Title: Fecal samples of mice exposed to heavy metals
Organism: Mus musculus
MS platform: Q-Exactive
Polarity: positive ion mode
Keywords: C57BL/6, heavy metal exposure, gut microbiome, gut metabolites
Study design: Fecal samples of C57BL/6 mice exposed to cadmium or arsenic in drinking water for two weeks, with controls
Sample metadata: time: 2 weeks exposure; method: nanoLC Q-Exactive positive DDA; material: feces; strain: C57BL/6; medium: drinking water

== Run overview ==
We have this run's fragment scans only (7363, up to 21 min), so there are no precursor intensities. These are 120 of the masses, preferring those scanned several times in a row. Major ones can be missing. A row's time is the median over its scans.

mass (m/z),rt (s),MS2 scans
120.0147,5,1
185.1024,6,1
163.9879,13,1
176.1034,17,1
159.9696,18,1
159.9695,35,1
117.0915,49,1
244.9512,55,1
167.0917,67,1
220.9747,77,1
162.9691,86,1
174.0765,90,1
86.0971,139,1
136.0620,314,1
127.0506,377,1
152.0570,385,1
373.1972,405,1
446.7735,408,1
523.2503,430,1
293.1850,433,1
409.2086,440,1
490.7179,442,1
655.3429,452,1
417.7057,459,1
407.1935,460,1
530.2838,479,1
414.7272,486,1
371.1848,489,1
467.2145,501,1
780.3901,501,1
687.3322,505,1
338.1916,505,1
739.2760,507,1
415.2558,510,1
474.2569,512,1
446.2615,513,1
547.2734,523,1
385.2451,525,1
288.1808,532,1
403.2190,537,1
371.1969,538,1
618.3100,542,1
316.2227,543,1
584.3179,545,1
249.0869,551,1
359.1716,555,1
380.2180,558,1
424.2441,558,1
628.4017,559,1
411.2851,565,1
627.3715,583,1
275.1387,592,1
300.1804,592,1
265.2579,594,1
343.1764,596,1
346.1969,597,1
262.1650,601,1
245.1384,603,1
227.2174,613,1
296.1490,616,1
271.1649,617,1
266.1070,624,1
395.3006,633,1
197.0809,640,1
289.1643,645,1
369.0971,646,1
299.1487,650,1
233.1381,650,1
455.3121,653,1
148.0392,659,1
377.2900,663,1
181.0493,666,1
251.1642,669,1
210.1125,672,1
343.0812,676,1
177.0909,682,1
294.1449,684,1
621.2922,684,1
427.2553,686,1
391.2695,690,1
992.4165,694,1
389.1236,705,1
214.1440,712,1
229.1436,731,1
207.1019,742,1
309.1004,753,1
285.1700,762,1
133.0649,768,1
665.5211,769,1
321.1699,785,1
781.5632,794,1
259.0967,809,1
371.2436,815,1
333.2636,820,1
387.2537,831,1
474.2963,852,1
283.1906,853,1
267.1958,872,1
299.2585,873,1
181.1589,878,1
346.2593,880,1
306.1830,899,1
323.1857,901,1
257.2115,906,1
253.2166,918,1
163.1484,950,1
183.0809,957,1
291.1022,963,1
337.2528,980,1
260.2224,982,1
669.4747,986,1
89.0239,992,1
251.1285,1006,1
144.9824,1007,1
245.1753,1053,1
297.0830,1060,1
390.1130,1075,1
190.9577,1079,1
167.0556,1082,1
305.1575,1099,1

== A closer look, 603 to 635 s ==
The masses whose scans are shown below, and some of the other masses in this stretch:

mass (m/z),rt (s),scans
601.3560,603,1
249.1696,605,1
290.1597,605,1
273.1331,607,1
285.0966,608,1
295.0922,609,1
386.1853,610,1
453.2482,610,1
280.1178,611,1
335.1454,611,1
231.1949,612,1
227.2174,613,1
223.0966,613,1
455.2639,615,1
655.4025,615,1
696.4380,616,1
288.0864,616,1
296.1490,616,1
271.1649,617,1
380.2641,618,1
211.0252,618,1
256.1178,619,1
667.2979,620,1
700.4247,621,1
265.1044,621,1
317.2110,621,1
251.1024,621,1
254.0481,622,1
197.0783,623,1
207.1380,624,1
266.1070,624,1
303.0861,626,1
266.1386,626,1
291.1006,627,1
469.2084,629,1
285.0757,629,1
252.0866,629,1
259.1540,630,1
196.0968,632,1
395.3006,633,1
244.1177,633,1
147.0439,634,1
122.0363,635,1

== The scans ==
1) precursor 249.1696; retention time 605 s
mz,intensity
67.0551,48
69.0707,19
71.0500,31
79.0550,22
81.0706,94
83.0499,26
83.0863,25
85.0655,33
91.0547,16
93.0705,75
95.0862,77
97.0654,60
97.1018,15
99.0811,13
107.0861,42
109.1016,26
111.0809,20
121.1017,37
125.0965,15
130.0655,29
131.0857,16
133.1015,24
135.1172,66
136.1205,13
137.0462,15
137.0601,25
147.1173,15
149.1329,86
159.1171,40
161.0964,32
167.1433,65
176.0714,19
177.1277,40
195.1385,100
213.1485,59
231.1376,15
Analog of Dodecanedioic acid (O=C(O)CCCCCCCCCCC(=O)O); mass difference +18.0106, +H2O. Ion formula C12H25O5+. Treat the relationship as a lead only.
Peaks:
m/z 213.1485 C12H21O3+ loss of 2 H2O
m/z 195.1385 C12H19O2+ loss of 3 H2O
m/z 177.1277 C12H17O+
m/z 167.1433 C11H19O+
m/z 159.1171 C12H15+
m/z 149.1329 C11H17+
m/z 135.1172 C10H15+
m/z 133.1015 C10H13+
m/z 131.0857 C10H11+
m/z 125.0965 C8H13O+
m/z 121.1017 C9H13+
m/z 111.0809 C7H11O+
m/z 109.1016 C8H13+
m/z 107.0861 C8H11+
m/z 99.0811 C6H11O+ loss of C6H14O4
m/z 97.1018 C7H13+ loss of C5H12O5
m/z 97.0654 C6H9O+
m/z 95.0862 C7H11+
m/z 93.0705 C7H9+
m/z 91.0547 C7H7+
m/z 85.0655 C5H9O+ loss of C7H16O4
m/z 83.0863 C6H11+ loss of C6H14O5
m/z 83.0499 C5H7O+
m/z 81.0706 C6H9+
m/z 79.0550 C6H7+
m/z 71.0500 C4H7O+ loss of C8H18O4
m/z 69.0707 C5H9+ loss of C7H16O5
m/z 67.0551 C5H7+

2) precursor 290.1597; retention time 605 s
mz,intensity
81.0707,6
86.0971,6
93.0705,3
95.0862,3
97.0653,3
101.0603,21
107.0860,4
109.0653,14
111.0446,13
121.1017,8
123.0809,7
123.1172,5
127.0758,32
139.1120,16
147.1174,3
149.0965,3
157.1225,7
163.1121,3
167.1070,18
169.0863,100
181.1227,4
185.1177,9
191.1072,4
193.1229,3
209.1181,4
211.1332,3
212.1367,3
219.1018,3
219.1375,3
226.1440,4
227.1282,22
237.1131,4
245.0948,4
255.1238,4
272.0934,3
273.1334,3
Composition C13H24NO6+; not identified further.
Peaks:
m/z 227.1282 C12H19O4+ loss of CH5NO2
m/z 209.1181 C12H17O3+
m/z 185.1177 C10H17O3+ loss of C3H7NO3
m/z 169.0863 C9H13O3+ loss of C4H11NO3
m/z 167.1070 C10H15O2+ loss of C3H9NO4
m/z 157.1225 C9H17O2+ loss of C4H7NO4
m/z 139.1120 C9H15O+ loss of C4H9NO5
m/z 127.0758 C7H11O2+ loss of C6H13NO4
m/z 123.1172 C9H15+ loss of C4H9NO6
m/z 123.0809 C8H11O+ loss of C5H13NO5
m/z 121.1017 C9H13+ loss of C4H11NO6
m/z 111.0446 C6H7O2+ loss of C7H17NO4
m/z 109.0653 C7H9O+ loss of C6H15NO5
m/z 107.0860 C8H11+ loss of C5H13NO6
m/z 101.0603 C5H9O2+ loss of C8H15NO4
m/z 81.0707 C6H9+

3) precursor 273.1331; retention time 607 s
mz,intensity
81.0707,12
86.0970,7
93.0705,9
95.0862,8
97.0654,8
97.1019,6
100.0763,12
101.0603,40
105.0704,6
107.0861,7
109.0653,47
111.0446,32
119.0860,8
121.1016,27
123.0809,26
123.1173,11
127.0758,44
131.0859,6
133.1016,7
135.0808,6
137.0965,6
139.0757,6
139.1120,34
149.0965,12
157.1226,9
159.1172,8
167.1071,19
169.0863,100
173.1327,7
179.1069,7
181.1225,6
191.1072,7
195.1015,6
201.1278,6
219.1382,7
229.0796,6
Ion C13H21O6+, likely [M+H]+ of C13H20O6; structure open.
Peaks:
m/z 195.1015 C11H15O3+ loss of C2H6O3
m/z 191.1072 C12H15O2+
m/z 181.1225 C11H17O2+ loss of C2H4O4
m/z 179.1069 C11H15O2+ loss of C2H6O4
m/z 169.0863 C9H13O3+ loss of C4H8O3
m/z 167.1071 C10H15O2+ loss of C3H6O4
m/z 159.1172 C12H15+
m/z 157.1226 C9H17O2+ loss of C4H4O4
m/z 149.0965 C10H13O+ loss of C3H8O5
m/z 139.1120 C9H15O+ loss of C4H6O5
m/z 139.0757 C8H11O2+ loss of C5H10O4
m/z 137.0965 C9H13O+ loss of C4H8O5
m/z 135.0808 C9H11O+ loss of C4H10O5
m/z 133.1016 C10H13+ loss of C3H8O6
m/z 131.0859 C10H11+
m/z 127.0758 C7H11O2+ loss of C6H10O4
m/z 123.1173 C9H15+ loss of C4H6O6
m/z 123.0809 C8H11O+ loss of C5H10O5
m/z 121.1016 C9H13+ loss of C4H8O6
m/z 119.0860 C9H11+ loss of C4H10O6
m/z 111.0446 C6H7O2+ loss of C7H14O4
m/z 109.0653 C7H9O+ loss of C6H12O5
m/z 107.0861 C8H11+ loss of C5H10O6
m/z 105.0704 C8H9+ loss of C5H12O6
m/z 101.0603 C5H9O2+ loss of C8H12O4
m/z 97.1019 C7H13+ loss of C6H8O6
m/z 97.0654 C6H9O+ loss of C7H12O5
m/z 95.0862 C7H11+ loss of C6H10O6
m/z 93.0705 C7H9+ loss of C6H12O6
m/z 81.0707 C6H9+ loss of C7H12O6

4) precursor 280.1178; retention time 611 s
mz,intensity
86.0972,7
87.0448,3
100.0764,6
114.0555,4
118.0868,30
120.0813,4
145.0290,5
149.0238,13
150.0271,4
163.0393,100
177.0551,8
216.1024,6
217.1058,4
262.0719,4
Ion formula probably C14H18NO5+.
Peaks:
m/z 216.1024 C13H14NO2+ loss of CH2O2 + H2O
m/z 177.0551 C10H9O3+ loss of C4H9NO2
m/z 163.0393 C9H7O3+ loss of C5H11NO2
m/z 149.0238 C8H5O3+ loss of C6H13NO2
m/z 145.0290 C9H5O2+ loss of C5H13NO3
m/z 118.0868 C5H12NO2+ loss of C9H6O3
m/z 114.0555 C5H8NO2+ loss of C9H10O3
m/z 100.0764 C5H10NO+ loss of C9H8O4
m/z 86.0972 C5H12N+ loss of C9H6O5

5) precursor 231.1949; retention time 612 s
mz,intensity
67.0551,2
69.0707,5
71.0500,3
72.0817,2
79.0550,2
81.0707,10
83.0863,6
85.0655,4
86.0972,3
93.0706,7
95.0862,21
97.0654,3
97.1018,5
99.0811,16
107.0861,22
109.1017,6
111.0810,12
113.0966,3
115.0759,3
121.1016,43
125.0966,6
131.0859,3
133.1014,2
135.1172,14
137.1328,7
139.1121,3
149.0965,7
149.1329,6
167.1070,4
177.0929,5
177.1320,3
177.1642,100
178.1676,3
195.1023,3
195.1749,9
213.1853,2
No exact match. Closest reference: 12-Hydroxy lauric acid, O=C(O)CCCCCCCCCCCO ([M+H]+ 217.1798), shifted by +14.0157 (+CH2). Ion C13H27O3+, neutral C13H26O3. The scaffold is a hypothesis.
Peaks:
m/z 213.1853 C13H25O2+ loss of H2O
m/z 195.1749 C13H23O+ loss of 2 H2O
m/z 177.1642 C13H21+ loss of 3 H2O
m/z 149.1329 C11H17+
m/z 137.1328 C10H17+
m/z 135.1172 C10H15+
m/z 125.0966 C8H13O+
m/z 121.1016 C9H13+
m/z 115.0759 C6H11O2+ loss of C7H16O
m/z 113.0966 C7H13O+ loss of C6H14O2
m/z 111.0810 C7H11O+
m/z 109.1017 C8H13+
m/z 107.0861 C8H11+
m/z 99.0811 C6H11O+ loss of C7H16O2
m/z 97.1018 C7H13+ loss of C6H14O3
m/z 97.0654 C6H9O+
m/z 95.0862 C7H11+
m/z 93.0706 C7H9+
m/z 85.0655 C5H9O+ loss of C8H18O2
m/z 83.0863 C6H11+ loss of C7H16O3
m/z 81.0707 C6H9+
m/z 79.0550 C6H7+
m/z 71.0500 C4H7O+ loss of C9H20O2
m/z 69.0707 C5H9+ loss of C8H18O3
m/z 67.0551 C5H7+

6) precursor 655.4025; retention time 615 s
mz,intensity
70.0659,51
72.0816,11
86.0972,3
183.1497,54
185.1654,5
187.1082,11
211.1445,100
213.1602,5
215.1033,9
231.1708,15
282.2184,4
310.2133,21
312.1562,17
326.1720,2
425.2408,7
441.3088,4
Ion C31H55N6O9+, likely [M+H]+ of C31H54N6O9; structure open.
Peaks:
m/z 425.2408 C20H33N4O6+
m/z 312.1562 C14H22N3O5+
m/z 310.2133 C16H28N3O3+
m/z 231.1708 C11H23N2O3+
m/z 215.1033 C9H15N2O4+
m/z 213.1602 C11H21N2O2+
m/z 211.1445 C11H19N2O2+
m/z 187.1082 C8H15N2O3+
m/z 185.1654 C10H21N2O+
m/z 183.1497 C10H19N2O+
m/z 72.0816 C4H10N+
m/z 70.0659 C4H8N+

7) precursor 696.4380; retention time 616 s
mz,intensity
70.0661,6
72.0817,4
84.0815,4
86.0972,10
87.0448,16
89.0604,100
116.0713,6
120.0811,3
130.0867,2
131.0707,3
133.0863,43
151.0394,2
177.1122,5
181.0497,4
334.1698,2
[M+NH4]+ of C30H62O16, probably HO-PEG15-OH, OCCOCCOCCOCCOCCOCCOCCOCCOCCOCCOCCOCCOCCOCCOCCO.
Chance of each structure for C30H62O16 [M+NH4]+:
HO-PEG15-OH, OCCOCCOCCOCCOCCOCCOCCOCCOCCOCCOCCOCCOCCOCCOCCO: 86%
none of these: 14%
Peaks:
m/z 177.1122 C8H17O4+ (*CCOCCOCCOCCO)
m/z 133.0863 C6H13O3+ (*CCOCCOCCO)
m/z 89.0604 C4H9O2+ (*CCOCCO)
m/z 87.0448 C4H7O2+

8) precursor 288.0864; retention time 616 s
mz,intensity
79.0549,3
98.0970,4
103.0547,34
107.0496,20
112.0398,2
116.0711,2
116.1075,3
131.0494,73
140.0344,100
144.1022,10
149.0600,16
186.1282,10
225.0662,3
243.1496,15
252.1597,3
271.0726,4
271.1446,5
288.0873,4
Ion C15H14NO5+, likely [M+H]+ of C15H13NO5; structure open.
Chance of each structure for C15H13NO5 [M+H]+:
O=C(OC(Cc1ccccc1)C(=O)O)c1cccnc1O (in silico): 17%
O=C(O)c1ccc(=O)n(C(Cc2ccccc2)C(=O)O)c1: 10%
none of these: 73%
Peaks:
m/z 288.0873 C15H14NO5+ precursor
m/z 149.0600 C9H9O2+ loss of C6H5NO3
m/z 140.0344 C6H6NO3+ loss of C9H8O2
m/z 131.0494 C9H7O+ loss of C6H7NO4
m/z 107.0496 C7H7O+ loss of C8H7NO4
m/z 103.0547 C8H7+ loss of C7H7NO5

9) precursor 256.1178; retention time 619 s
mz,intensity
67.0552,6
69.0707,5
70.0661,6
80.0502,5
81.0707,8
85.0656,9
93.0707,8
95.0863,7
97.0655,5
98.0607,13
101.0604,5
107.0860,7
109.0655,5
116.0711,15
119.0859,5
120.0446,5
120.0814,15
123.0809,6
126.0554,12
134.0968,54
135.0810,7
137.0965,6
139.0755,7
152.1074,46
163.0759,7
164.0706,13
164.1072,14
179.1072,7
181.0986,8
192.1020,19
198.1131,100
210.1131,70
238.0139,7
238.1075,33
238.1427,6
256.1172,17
Ion C12H18NO5+, likely [M+H]+ of C12H17NO5; structure open.
Peaks:
m/z 256.1172 C12H18NO5+ precursor
m/z 238.1075 C12H16NO4+ loss of H2O
m/z 210.1131 C11H16NO3+ loss of CH2O2
m/z 198.1131 C10H16NO3+ loss of C2H2O2
m/z 192.1020 C11H14NO2+ loss of CH2O2 + H2O
m/z 179.1072 C11H15O2+ loss of CH3NO3
m/z 164.1072 C10H14NO+ loss of C2H4O4
m/z 164.0706 C9H10NO2+ loss of C3H8O3
m/z 163.0759 C10H11O2+ loss of C2H7NO3
m/z 152.1074 C9H14NO+ loss of C3H4O4
m/z 139.0755 C8H11O2+ loss of C4H7NO3
m/z 137.0965 C9H13O+ loss of C3H5NO4
m/z 135.0810 C9H11O+ loss of C3H7NO4
m/z 134.0968 C9H12N+ loss of C3H6O5
m/z 126.0554 C6H8NO2+ loss of C6H10O3
m/z 123.0809 C8H11O+ loss of C4H7NO4
m/z 120.0814 C8H10N+ loss of C4H8O5
m/z 120.0446 C7H6NO+ loss of C5H12O4
m/z 119.0859 C9H11+ loss of C3H7NO5
m/z 116.0711 C5H10NO2+ loss of C7H8O3
m/z 109.0655 C7H9O+ loss of C5H9NO4
m/z 107.0860 C8H11+ loss of C4H7NO5
m/z 101.0604 C5H9O2+ loss of C7H9NO3
m/z 98.0607 C5H8NO+ loss of C7H10O4
m/z 97.0655 C6H9O+ loss of C6H9NO4
m/z 95.0863 C7H11+ loss of C5H7NO5
m/z 93.0707 C7H9+ loss of C5H9NO5
m/z 85.0656 C5H9O+ loss of C7H9NO4
m/z 81.0707 C6H9+ loss of C6H9NO5
m/z 80.0502 C5H6N+ loss of C7H12O5
m/z 70.0661 C4H8N+ loss of C8H10O5
m/z 69.0707 C5H9+ loss of C7H9NO5
m/z 67.0552 C5H7+ loss of C7H11NO5

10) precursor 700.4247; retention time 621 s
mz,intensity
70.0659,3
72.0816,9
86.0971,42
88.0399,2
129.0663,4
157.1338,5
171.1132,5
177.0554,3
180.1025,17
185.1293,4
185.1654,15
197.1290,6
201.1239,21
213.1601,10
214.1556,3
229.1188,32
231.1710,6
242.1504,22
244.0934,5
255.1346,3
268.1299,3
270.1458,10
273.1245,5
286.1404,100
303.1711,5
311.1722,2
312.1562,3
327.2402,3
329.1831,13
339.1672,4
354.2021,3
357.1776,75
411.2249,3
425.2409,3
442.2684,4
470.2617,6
Small ions: 86.0971 C5H12N+, 72.0816 C4H10N+. Possible markers: 86.0971 (leucine or isoleucine immonium). No formula scored well. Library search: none.

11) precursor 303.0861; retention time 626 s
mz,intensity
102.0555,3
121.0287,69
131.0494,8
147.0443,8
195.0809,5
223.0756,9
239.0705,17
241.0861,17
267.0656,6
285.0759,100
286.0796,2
Ion C16H15O6+, likely [M+H]+ of C16H14O6; structure open.
Peaks:
m/z 285.0759 C16H13O5+ loss of H2O
m/z 267.0656 C16H11O4+ loss of 2 H2O
m/z 241.0861 C15H13O3+ loss of CH2O3
m/z 239.0705 C15H11O3+ loss of CH2O2 + H2O
m/z 223.0756 C15H11O2+ loss of CH4O4
m/z 195.0809 C14H11O+ loss of C2H4O5
m/z 147.0443 C9H7O2+ loss of C7H8O4
m/z 131.0494 C9H7O+ loss of C7H8O5
m/z 121.0287 C7H5O2+ loss of C9H10O4

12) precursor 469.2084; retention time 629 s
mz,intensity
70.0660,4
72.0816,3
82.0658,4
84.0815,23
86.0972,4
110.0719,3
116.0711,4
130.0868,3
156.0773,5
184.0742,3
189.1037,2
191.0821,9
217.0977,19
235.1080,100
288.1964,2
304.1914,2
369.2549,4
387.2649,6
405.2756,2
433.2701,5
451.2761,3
Composition C24H29N4O6+; not identified further.
Peaks:
m/z 235.1080 C12H15N2O3+
m/z 217.0977 C12H13N2O2+
m/z 191.0821 C10H11N2O2+
m/z 156.0773 C6H10N3O2+
m/z 84.0815 C5H10N+
m/z 82.0658 C5H8N+
m/z 70.0660 C4H8N+

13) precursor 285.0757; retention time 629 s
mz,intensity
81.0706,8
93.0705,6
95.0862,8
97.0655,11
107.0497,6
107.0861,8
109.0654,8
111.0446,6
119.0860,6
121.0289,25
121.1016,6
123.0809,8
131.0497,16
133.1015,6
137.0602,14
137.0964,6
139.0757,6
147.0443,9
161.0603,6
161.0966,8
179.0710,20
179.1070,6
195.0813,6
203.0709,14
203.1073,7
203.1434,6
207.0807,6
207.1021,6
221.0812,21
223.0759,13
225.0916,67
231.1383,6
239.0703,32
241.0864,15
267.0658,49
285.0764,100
Appears at about the same time as scan 11, and the two masses fit one molecule, C16H14O6, as [M+H]+ there and [M+H-H2O]+ here. So this ion is probably C16H13O5+.
Peaks:
m/z 285.0764 C16H13O5+ precursor
m/z 267.0658 C16H11O4+ loss of H2O
m/z 241.0864 C15H13O3+ loss of CO2
m/z 239.0703 C15H11O3+ loss of CH2O2
m/z 223.0759 C15H11O2+ loss of CH2O3
m/z 207.0807 C15H11O+ loss of CH2O4
m/z 203.0709 C12H11O3+ loss of C4H2O2
m/z 195.0813 C14H11O+ loss of C2H2O4
m/z 161.0603 C10H9O2+ loss of C6H4O3
m/z 147.0443 C9H7O2+ loss of C7H6O3
m/z 137.0602 C8H9O2+ loss of C8H4O3
m/z 131.0497 C9H7O+ loss of C7H6O4
m/z 121.0289 C7H5O2+ loss of C9H8O3
m/z 111.0446 C6H7O2+ loss of C10H6O3
m/z 107.0497 C7H7O+ loss of C9H6O4

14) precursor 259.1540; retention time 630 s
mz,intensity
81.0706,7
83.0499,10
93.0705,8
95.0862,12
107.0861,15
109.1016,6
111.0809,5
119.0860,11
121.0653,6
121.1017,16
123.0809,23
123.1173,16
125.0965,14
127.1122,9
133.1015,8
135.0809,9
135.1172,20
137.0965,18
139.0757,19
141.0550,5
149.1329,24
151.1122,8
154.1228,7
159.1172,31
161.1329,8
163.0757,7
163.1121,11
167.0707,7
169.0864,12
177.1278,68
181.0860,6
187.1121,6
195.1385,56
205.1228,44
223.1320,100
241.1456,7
Ion C13H23O5+, likely [M+H]+ of C13H22O5; structure open.
Peaks:
m/z 241.1456 C13H21O4+ loss of H2O
m/z 205.1228 C13H17O2+ loss of 3 H2O
m/z 195.1385 C12H19O2+ loss of CH2O2 + H2O
m/z 187.1121 C13H15O+
m/z 181.0860 C10H13O3+
m/z 177.1278 C12H17O+
m/z 169.0864 C9H13O3+ loss of C4H10O2
m/z 163.1121 C11H15O+
m/z 163.0757 C10H11O2+
m/z 161.1329 C12H17+
m/z 159.1172 C12H15+
m/z 151.1122 C10H15O+ loss of C3H8O4
m/z 149.1329 C11H17+ loss of C2H6O5
m/z 141.0550 C7H9O3+ loss of C6H14O2
m/z 139.0757 C8H11O2+ loss of C5H12O3
m/z 137.0965 C9H13O+ loss of C4H10O4
m/z 135.1172 C10H15+ loss of C3H8O5
m/z 135.0809 C9H11O+
m/z 133.1015 C10H13+
m/z 127.1122 C8H15O+ loss of C5H8O4
m/z 125.0965 C8H13O+ loss of C5H10O4
m/z 123.1173 C9H15+ loss of C4H8O5
m/z 123.0809 C8H11O+ loss of C5H12O4
m/z 121.1017 C9H13+ loss of C4H10O5
m/z 121.0653 C8H9O+
m/z 119.0860 C9H11+
m/z 111.0809 C7H11O+ loss of C6H12O4
m/z 109.1016 C8H13+ loss of C5H10O5
m/z 107.0861 C8H11+ loss of C5H12O5
m/z 95.0862 C7H11+ loss of C6H12O5
m/z 93.0705 C7H9+ loss of C6H14O5
m/z 83.0499 C5H7O+ loss of C8H16O4
m/z 81.0706 C6H9+ loss of C7H14O5

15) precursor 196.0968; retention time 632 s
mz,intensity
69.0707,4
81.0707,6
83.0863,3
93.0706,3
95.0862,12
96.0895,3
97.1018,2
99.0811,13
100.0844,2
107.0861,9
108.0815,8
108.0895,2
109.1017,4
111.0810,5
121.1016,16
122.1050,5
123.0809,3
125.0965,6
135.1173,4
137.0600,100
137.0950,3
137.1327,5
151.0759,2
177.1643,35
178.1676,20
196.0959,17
Ion formula probably C10H14NO3+.
Peaks:
m/z 196.0959 C10H14NO3+ precursor
m/z 137.0600 C8H9O2+ loss of C2H5NO
m/z 125.0965 C8H13O+ loss of C2HNO2
m/z 121.1016 C9H13+ loss of CHNO3
m/z 111.0810 C7H11O+ loss of C3H3NO2
m/z 109.1017 C8H13+ loss of C2HNO3
m/z 108.0815 C7H10N+ loss of C3H4O3
m/z 107.0861 C8H11+ loss of C2H3NO3
m/z 99.0811 C6H11O+ loss of C4H3NO2
m/z 95.0862 C7H11+ loss of C3H3NO3
m/z 81.0707 C6H9+ loss of C4H5NO3

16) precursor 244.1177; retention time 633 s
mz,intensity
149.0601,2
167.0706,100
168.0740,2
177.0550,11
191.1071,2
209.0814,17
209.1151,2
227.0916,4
Ion C11H18NO5+, likely [M+NH4]+ of C11H14O5; structure open.
Chance of each structure for C11H14O5 [M+NH4]+:
3-(3-methylfuran-2,5-diyl)-dipropionic acid, Cc1cc(CCC(=O)O)oc1CCC(=O)O: 10%
none of these: 90%
Peaks:
m/z 209.0814 C11H13O4+ loss of H2O + NH3
m/z 177.0550 C10H9O3+
m/z 167.0706 C9H11O3+ loss of C2H7NO2

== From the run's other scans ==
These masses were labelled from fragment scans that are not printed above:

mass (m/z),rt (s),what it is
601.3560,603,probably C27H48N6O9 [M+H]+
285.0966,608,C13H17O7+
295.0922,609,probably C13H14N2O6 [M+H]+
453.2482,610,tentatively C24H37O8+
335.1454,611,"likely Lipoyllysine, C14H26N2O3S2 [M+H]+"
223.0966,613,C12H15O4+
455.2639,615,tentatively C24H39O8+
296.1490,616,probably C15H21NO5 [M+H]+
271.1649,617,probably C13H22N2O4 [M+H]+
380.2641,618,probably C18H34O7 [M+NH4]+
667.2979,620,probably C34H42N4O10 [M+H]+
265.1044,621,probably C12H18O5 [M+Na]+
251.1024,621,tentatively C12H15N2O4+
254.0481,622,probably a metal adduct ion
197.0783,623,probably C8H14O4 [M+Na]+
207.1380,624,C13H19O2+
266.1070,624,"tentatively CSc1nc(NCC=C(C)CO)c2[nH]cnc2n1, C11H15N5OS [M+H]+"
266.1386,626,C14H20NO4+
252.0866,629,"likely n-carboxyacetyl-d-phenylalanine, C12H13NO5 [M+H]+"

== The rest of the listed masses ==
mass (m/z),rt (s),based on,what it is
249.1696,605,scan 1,C12H25O5+
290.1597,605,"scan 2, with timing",probably [M+NH4]+ of the molecule that gives 273.1331 (C13H20O6)
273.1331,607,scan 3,probably C13H20O6 [M+H]+
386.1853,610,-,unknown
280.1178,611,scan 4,tentatively C14H18NO5+
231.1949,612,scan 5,probably C13H26O3 [M+H]+
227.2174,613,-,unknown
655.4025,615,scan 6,probably C31H54N6O9 [M+H]+
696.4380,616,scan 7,"likely HO-PEG15-OH, C30H62O16 [M+NH4]+, usually a lab contaminant"
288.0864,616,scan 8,probably C15H13NO5 [M+H]+
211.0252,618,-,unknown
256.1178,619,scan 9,probably C12H17NO5 [M+H]+
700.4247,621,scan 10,unknown
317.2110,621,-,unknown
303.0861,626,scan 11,probably C16H14O6 [M+H]+
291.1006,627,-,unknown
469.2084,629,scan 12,C24H29N4O6+
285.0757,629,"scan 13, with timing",probably [M+H-H2O]+ of the molecule that gives 303.0861 (C16H14O6)
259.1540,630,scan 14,probably C13H22O5 [M+H]+
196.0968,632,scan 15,tentatively C10H14NO3+
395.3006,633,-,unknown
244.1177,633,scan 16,probably C11H14O5 [M+NH4]+
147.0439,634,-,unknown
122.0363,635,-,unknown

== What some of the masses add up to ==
- At 607 s, 2 masses probably come from one molecule, C13H20O6: 273.1331 [M+H]+ and 290.1597 [M+NH4]+.
- At 626 s, 2 masses probably come from one molecule, C16H14O6: 303.0861 [M+H]+ and 285.0757 [M+H-H2O]+.